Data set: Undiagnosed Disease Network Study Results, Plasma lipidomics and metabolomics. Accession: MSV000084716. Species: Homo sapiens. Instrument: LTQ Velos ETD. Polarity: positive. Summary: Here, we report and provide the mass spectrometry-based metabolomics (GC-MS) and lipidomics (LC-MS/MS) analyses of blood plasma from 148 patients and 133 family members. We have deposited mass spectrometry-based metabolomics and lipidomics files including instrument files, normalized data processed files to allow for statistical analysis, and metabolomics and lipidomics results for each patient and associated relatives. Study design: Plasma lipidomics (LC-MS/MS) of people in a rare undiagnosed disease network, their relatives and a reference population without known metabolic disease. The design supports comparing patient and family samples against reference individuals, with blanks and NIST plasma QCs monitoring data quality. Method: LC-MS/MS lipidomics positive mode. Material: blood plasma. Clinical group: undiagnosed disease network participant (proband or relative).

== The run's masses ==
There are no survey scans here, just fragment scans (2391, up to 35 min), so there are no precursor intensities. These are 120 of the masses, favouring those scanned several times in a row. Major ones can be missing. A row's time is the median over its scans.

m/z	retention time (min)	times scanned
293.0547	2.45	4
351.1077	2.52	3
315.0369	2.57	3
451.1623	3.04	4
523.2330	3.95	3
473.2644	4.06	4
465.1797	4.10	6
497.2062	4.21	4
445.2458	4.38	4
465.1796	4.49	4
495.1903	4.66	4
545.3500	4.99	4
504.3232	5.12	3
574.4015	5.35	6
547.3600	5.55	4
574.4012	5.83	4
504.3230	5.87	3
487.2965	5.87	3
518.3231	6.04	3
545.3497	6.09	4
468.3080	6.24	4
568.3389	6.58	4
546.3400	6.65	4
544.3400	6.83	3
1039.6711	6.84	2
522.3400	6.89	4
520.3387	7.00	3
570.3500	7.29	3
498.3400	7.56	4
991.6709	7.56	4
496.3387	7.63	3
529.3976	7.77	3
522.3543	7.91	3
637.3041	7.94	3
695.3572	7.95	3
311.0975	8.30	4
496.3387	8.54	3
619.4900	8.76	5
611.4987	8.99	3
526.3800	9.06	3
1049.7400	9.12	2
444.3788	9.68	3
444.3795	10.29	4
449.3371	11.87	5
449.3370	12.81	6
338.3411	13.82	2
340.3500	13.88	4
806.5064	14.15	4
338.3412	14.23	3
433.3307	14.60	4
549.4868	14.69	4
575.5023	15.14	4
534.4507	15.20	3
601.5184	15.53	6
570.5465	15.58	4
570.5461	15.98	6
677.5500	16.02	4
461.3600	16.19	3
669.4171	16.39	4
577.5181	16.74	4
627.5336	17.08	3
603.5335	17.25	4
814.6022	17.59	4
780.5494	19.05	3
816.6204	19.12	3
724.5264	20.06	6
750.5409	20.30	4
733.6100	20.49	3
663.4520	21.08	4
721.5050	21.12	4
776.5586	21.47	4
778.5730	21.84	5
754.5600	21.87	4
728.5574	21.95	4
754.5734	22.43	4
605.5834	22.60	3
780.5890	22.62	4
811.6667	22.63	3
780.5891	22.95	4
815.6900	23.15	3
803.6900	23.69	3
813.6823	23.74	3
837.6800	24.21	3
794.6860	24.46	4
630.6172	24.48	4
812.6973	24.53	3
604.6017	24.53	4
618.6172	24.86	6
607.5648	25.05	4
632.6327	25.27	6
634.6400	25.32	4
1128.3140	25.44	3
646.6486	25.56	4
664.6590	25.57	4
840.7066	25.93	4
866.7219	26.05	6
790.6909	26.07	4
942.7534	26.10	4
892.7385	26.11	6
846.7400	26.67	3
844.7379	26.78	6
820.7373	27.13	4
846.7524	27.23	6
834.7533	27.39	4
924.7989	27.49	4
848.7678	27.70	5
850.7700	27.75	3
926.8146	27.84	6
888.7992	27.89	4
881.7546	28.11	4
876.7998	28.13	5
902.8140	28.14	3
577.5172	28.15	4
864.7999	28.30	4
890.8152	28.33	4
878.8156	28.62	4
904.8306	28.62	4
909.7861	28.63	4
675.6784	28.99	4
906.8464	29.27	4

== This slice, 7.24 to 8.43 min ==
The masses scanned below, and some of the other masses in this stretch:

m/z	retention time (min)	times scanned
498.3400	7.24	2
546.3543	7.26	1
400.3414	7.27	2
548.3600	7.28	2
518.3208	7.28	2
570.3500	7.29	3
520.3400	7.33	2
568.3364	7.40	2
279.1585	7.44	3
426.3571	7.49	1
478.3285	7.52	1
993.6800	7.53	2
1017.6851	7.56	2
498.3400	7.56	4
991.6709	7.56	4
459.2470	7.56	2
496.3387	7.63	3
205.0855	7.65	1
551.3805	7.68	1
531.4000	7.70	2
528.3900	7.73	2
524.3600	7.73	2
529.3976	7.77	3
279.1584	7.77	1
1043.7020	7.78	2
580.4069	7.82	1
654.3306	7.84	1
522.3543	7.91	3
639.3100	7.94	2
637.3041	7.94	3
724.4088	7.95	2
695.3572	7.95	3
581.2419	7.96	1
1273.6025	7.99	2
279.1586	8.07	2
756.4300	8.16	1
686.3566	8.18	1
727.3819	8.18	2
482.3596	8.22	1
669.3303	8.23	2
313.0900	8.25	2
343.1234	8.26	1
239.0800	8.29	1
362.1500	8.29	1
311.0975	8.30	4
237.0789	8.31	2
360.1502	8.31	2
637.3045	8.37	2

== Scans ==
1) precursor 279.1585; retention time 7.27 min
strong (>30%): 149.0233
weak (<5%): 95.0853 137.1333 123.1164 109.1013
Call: Tentatively Dibutyl phthalate, CCCCOC(=O)c1ccccc1C(=O)OCCCC or a related isomer (C16H22O4, [M+H]+). Estimated probability 0.52.
Peaks: 95.0853 C7H11+ | 149.0233 C8H5O3+

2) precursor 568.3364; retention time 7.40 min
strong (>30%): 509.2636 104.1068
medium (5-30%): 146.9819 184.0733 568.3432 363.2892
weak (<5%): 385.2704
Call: Likely formula C28H52NO7P ([M+Na]+, ion C28H52NNaO7P+). Estimated probability 0.92. Class: Glycerophospholipids.
Peaks: 104.1068 C5H14NO+ | 146.9819 C2H5NaO4P+ | 363.2892 C23H39O3+ | 509.2636 C25H43NaO7P+ | 568.3432 C28H52NNaO7P+ precursor

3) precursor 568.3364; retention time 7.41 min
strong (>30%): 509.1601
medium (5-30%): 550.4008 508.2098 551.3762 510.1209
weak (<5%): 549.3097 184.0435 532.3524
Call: The ion is C28H52NNaO7P+. This scan alone may not settle the call. Some main peaks are unassigned, so the spectrum may be mixed.

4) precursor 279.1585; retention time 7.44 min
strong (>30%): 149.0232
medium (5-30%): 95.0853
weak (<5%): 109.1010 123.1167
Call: Tentatively Dibutyl phthalate, CCCCOC(=O)c1ccccc1C(=O)OCCCC or a related isomer (C16H22O4, [M+H]+). Estimated probability 0.52.
Peaks: 95.0853 C7H11+ | 109.1010 C8H13+ | 149.0232 C8H5O3+

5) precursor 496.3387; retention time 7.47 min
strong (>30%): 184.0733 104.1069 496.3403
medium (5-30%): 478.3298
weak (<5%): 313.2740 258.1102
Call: [M+H]+ of LPC 16:0, C24H50NO7P (rule-based lipid annotation).
Peaks: 104.1069 C5H14NO+ | 184.0733 C5H15NO4P+ | 478.3298 C24H49NO6P+ | 496.3403 C24H51NO7P+ precursor

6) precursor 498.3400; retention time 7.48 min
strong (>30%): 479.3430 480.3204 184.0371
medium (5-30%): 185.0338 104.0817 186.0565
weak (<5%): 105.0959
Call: Ion formula probably C27H48NO7+. This scan alone may not settle the call. Some main peaks are unassigned, so the spectrum may be mixed.

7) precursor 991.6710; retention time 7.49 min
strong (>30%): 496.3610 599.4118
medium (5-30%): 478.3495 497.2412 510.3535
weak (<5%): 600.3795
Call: Comes out with scan 5, and together they fit one molecule, C24H50NO7P, as [M+H]+ there and [2M+H]+ here. The ion is then C48H101N2O14P2+.
Peaks: 599.4118 C28H59N2O11+

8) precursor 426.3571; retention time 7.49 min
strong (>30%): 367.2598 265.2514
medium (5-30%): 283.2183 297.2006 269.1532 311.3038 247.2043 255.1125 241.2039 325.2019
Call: Ion formula probably C25H48NO4+. This scan alone may not settle the call. Some main peaks are unassigned, so the spectrum may be mixed.

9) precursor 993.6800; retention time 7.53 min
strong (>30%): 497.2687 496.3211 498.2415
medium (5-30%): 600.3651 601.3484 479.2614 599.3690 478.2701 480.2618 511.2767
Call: Ion formula probably C48H101N2O14P2+. What was isolated is the M+2 isotope of that ion. Estimated probability 0.70.

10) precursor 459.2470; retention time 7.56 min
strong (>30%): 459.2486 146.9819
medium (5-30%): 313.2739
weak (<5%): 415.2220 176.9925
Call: Tentatively C=COP(=O)(O)OCC(O)COC(=O)CCCCCCCCCCCCCCC or a related isomer (C21H41O7P, [M+Na]+). Estimated probability 0.51. Class: Glycerophospholipids.
Chance of each structure for C21H41O7P [M+Na]+: C=COP(=O)(O)OCC(O)COC(=O)CCCCCCCCCCCCCCC 0.25 | CCCCCCCCCCCCCCCC(=O)OCC(O)COP1(=O)OCCO1 (in silico) 0.10 | none of these 0.65
Peaks: 146.9819 C2H5NaO4P+ | 313.2739 C19H37O3+ | 415.2220 C19H37NaO6P+ | 459.2486 C21H41NaO7P+ precursor

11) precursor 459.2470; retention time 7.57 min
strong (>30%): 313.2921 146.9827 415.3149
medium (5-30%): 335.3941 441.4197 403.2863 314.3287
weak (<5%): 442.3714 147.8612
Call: Ion formula probably C21H41NaO7P+. This scan alone may not settle the call.

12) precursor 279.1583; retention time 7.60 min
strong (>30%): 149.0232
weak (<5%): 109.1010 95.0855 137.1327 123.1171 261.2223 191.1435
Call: Tentatively Dibutyl phthalate, CCCCOC(=O)c1ccccc1C(=O)OCCCC or a related isomer (C16H22O4, [M+H]+). Estimated probability 0.52. Class: Benzene and substituted derivatives.
Peaks: 149.0232 C8H5O3+

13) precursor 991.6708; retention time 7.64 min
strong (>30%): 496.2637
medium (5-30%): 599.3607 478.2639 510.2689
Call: Elutes with scan 5, and the two masses fit one molecule, C24H50NO7P, as [M+H]+ there and [2M+H]+ here. The ion is then C48H101N2O14P2+.

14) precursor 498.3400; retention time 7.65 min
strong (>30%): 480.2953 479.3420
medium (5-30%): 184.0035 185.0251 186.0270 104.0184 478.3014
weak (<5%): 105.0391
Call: Ion formula probably C27H48NO7+. This scan alone may not settle the call. Some main peaks are unassigned, so the spectrum may be mixed.

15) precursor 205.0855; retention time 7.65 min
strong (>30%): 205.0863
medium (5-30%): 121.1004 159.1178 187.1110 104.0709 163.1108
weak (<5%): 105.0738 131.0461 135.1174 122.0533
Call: Ion formula probably C12H13O3+. This scan alone may not settle the call.

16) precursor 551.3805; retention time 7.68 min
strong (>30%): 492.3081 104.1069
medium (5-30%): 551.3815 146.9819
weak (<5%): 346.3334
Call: Neutral losses: C3H9N to 492.3081. By mass alone: 104.1069 C5H14NO+. Commonly read as 104.1069 (choline), though other structures fit. No confident formula. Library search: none.

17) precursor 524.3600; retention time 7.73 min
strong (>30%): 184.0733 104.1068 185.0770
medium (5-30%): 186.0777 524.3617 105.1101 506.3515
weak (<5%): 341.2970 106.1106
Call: Ion formula probably C26H53NO7P+. What was isolated is the M+2 isotope of that ion. Estimated probability 0.74.

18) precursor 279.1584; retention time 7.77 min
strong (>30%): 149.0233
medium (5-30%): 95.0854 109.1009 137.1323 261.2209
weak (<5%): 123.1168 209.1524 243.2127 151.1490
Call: Tentatively Dibutyl phthalate, CCCCOC(=O)c1ccccc1C(=O)OCCCC or a related isomer (C16H22O4, [M+H]+). Estimated probability 0.51. Class: Benzene and substituted derivatives.
Peaks: 95.0854 C7H11+ | 109.1009 C8H13+ | 123.1168 C9H15+ | 137.1323 C10H17+ | 149.0233 C8H5O3+

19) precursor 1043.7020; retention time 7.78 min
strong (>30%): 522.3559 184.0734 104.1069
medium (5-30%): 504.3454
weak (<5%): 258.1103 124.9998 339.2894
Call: The ion is C52H105N2O14P2+. Estimated probability 0.99.
Peaks: 104.1069 C5H14NO+ | 184.0734 C5H15NO4P+

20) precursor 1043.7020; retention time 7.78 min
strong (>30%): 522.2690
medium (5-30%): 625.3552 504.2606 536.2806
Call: The ion is C52H105N2O14P2+. This scan alone may not settle the call. Some main peaks are unassigned, so the spectrum may be mixed.

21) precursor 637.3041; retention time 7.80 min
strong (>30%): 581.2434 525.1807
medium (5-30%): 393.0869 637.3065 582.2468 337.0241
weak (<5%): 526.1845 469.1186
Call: Ion formula probably C33H51O8P2+. Estimated probability 0.58.
Chance of each structure for C33H50O8P2 [M+H]+: CC(C)(C)c1ccc(OP2(=O)OCC3(CO2)COP(=O)(Oc2ccc(C(C)(C)C)cc2C(C)(C)C)OC3)c(C(C)(C)C)c1 0.47 | none of these 0.53
Peaks: 337.0241 C11H15O8P2+ | 393.0869 C15H23O8P2+ | 525.1807 C25H35O8P2+ | 581.2434 C29H43O8P2+ | 637.3065 C33H51O8P2+ precursor

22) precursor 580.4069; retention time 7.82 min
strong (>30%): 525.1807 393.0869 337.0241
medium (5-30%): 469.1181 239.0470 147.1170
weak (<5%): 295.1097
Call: Ion formula probably C28H59N3O7P+. This scan alone may not settle the call. Some main peaks are unassigned, so the spectrum may be mixed.

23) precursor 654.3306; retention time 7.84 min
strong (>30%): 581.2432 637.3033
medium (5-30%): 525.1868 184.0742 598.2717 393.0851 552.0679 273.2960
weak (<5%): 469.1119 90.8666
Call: Ion formula probably C33H54NO8P2+. Estimated probability 0.58.
Chance of each structure for C33H50O8P2 [M+NH4]+: CC(C)(C)c1ccc(OP2(=O)OCC3(CO2)COP(=O)(Oc2ccc(C(C)(C)C)cc2C(C)(C)C)OC3)c(C(C)(C)C)c1 0.33 | none of these 0.67
Peaks: 184.0742 C5H15NO4P+ | 393.0851 C15H23O8P2+ | 581.2432 C29H43O8P2+ | 637.3033 C33H51O8P2+

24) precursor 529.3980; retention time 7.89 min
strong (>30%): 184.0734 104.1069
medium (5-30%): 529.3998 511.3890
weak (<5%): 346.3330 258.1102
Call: Formula candidates: C32H53N2O4+ 0.79. If right, neutral C32H52N2O4, [M+H]+. Under C32H53N2O4+: assigned product ions: 511.3890 C32H51N2O3+, 104.1069 C5H14NO+. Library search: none.

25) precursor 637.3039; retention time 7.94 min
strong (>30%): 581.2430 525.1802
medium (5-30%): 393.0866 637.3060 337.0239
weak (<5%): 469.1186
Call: Ion formula probably C33H51O8P2+. Another ion of the same compound would help confirm this. Estimated probability 0.76.
Peaks: 337.0239 C11H15O8P2+ | 393.0866 C15H23O8P2+ | 525.1802 C25H35O8P2+ | 581.2430 C29H43O8P2+ | 637.3060 C33H51O8P2+ precursor

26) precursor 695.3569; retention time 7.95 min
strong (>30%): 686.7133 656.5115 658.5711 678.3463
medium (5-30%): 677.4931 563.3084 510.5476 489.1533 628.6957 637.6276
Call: Ion formula probably C35H57N2O8P2+. Another ion of the same compound would help confirm this. Some main peaks are unassigned, so the spectrum may be mixed.

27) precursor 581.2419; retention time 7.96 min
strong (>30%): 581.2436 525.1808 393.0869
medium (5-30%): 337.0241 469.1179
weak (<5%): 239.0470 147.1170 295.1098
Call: Neutral losses: C4H8 to 525.1808. By mass alone: 147.1170 C11H15+. Formula candidates: C29H43O8P2+ 0.24. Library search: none.

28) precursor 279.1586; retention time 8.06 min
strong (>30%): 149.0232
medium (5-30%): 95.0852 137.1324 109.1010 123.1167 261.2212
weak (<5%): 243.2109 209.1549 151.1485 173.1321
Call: Likely formula C16H22O4 ([M+H]+, ion C16H23O4+). Estimated probability 0.95.
Peaks: 95.0852 C7H11+ | 109.1010 C8H13+ | 123.1167 C9H15+ | 137.1324 C10H17+ | 149.0232 C8H5O3+

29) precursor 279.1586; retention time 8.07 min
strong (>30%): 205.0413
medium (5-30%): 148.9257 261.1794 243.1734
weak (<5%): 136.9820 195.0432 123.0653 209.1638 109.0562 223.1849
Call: The ion is C16H23O4+. This scan alone may not settle the call. Some main peaks are unassigned, so the spectrum may be mixed.

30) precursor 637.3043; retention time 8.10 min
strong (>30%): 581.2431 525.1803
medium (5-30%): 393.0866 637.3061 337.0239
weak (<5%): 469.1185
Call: Ion formula probably C33H51O8P2+. Another ion of the same compound would help confirm this. Estimated probability 0.72.
Peaks: 337.0239 C11H15O8P2+ | 393.0866 C15H23O8P2+ | 525.1803 C25H35O8P2+ | 581.2431 C29H43O8P2+ | 637.3061 C33H51O8P2+ precursor

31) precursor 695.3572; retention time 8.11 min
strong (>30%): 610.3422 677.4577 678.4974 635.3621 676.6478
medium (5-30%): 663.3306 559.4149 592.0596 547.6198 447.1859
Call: Ion formula probably C35H57N2O8P2+. Another ion of the same compound would help confirm this.

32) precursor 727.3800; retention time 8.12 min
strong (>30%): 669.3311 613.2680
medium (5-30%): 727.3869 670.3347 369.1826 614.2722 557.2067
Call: No confident formula. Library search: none.

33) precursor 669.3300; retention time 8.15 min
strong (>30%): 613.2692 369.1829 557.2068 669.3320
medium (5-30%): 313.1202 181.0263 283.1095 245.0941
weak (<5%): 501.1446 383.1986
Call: Neutral losses: C4H8 to 613.2692. Formula candidates: C34H55O9P2+ 0.22. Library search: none.

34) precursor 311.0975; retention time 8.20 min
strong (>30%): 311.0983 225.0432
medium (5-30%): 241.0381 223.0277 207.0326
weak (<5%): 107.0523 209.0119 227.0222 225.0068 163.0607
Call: Likely siloxane background ion. Estimated probability 0.95.

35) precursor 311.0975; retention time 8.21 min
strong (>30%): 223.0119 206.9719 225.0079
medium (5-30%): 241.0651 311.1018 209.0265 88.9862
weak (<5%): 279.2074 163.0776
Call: Likely siloxane background ion. This scan alone may not settle the call. Estimated probability 0.93.

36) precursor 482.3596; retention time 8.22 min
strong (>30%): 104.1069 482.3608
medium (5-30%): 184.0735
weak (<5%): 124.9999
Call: Likely the lipid LPC O-16:0 (C24H52NO6P, [M+H]+). Estimated probability 0.84.
Peaks: 104.1069 C5H14NO+ | 124.9999 C2H6O4P+ | 184.0735 C5H15NO4P+ | 482.3608 C24H53NO6P+ precursor

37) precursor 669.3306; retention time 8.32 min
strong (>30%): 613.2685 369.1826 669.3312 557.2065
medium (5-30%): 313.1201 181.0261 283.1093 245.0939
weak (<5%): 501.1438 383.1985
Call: Neutral losses: C4H8 to 613.2685. Formula candidates: C34H55O9P2+ 0.30. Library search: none.

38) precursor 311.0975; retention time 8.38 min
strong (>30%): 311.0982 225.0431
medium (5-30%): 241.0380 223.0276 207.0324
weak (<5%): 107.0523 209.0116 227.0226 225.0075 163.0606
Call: Likely siloxane background ion. Estimated probability 0.95.

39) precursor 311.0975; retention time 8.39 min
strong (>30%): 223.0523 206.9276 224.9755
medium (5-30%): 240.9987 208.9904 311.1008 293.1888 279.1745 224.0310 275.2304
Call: Likely siloxane background ion. This scan alone may not settle the call. Estimated probability 0.93.

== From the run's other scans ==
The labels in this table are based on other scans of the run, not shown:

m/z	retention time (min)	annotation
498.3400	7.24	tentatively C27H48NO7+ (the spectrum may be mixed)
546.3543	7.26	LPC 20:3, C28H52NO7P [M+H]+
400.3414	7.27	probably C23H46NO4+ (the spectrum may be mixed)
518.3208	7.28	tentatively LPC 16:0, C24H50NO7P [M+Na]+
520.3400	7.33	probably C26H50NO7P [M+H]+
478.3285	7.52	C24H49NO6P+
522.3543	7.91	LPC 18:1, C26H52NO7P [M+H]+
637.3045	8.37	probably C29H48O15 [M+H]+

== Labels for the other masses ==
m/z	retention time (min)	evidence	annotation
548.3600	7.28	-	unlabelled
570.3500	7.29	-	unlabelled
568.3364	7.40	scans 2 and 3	probably C28H52NO7P [M+Na]+
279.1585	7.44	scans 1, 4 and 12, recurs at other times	tentatively Dibutyl phthalate or an isomer, C16H22O4 [M+H]+, usually a lab contaminant (perhaps background, or a peak's tail)
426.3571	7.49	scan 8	tentatively C25H48NO4+ (the spectrum may be mixed)
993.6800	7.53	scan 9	perhaps an isotope peak of C48H101N2O14P2+
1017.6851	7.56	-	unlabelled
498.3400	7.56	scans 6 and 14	tentatively C27H48NO7+ (the spectrum may be mixed)
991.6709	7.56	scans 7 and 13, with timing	probably [2M+H]+ of the molecule that gives 496.3387 (LPC 16:0)
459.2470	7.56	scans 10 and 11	tentatively C=COP(=O)(O)OCC(O)COC(=O)CCCCCCCCCCCCCCC or an isomer, C21H41O7P [M+Na]+
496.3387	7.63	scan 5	LPC 16:0, C24H50NO7P [M+H]+
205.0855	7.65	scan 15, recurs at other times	tentatively C12H13O3+ (perhaps background, or a peak's tail)
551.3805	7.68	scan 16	unlabelled
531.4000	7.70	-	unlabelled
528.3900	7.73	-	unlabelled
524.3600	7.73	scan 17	perhaps an isotope peak of C26H53NO7P+
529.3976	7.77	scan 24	unlabelled
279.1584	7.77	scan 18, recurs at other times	tentatively Dibutyl phthalate or an isomer, C16H22O4 [M+H]+, usually a lab contaminant (perhaps background, or a peak's tail)
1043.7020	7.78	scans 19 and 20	C52H105N2O14P2+
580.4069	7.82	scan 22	tentatively C28H59N3O7P+ (the spectrum may be mixed)
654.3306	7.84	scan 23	tentatively C33H54NO8P2+
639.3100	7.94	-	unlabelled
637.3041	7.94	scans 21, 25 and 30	tentatively C33H51O8P2+
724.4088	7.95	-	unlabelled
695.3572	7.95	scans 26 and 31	tentatively C35H57N2O8P2+ (the spectrum may be mixed)
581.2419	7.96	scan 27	unlabelled
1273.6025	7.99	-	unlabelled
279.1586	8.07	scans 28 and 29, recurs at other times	probably C16H22O4 [M+H]+ (perhaps background, or a peak's tail)
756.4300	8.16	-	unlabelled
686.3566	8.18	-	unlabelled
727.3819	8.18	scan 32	unlabelled
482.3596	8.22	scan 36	likely LPC O-16:0, C24H52NO6P [M+H]+
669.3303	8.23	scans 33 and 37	unlabelled
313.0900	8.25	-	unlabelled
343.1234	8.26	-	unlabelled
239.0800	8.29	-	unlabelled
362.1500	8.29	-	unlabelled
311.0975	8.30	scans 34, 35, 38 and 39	probably a siloxane background ion
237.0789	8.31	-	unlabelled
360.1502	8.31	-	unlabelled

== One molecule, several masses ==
- At 7.63 min, 2 masses probably come from one molecule, LPC 16:0 (C24H50NO7P): 496.3387 [M+H]+ and 991.6709 [2M+H]+.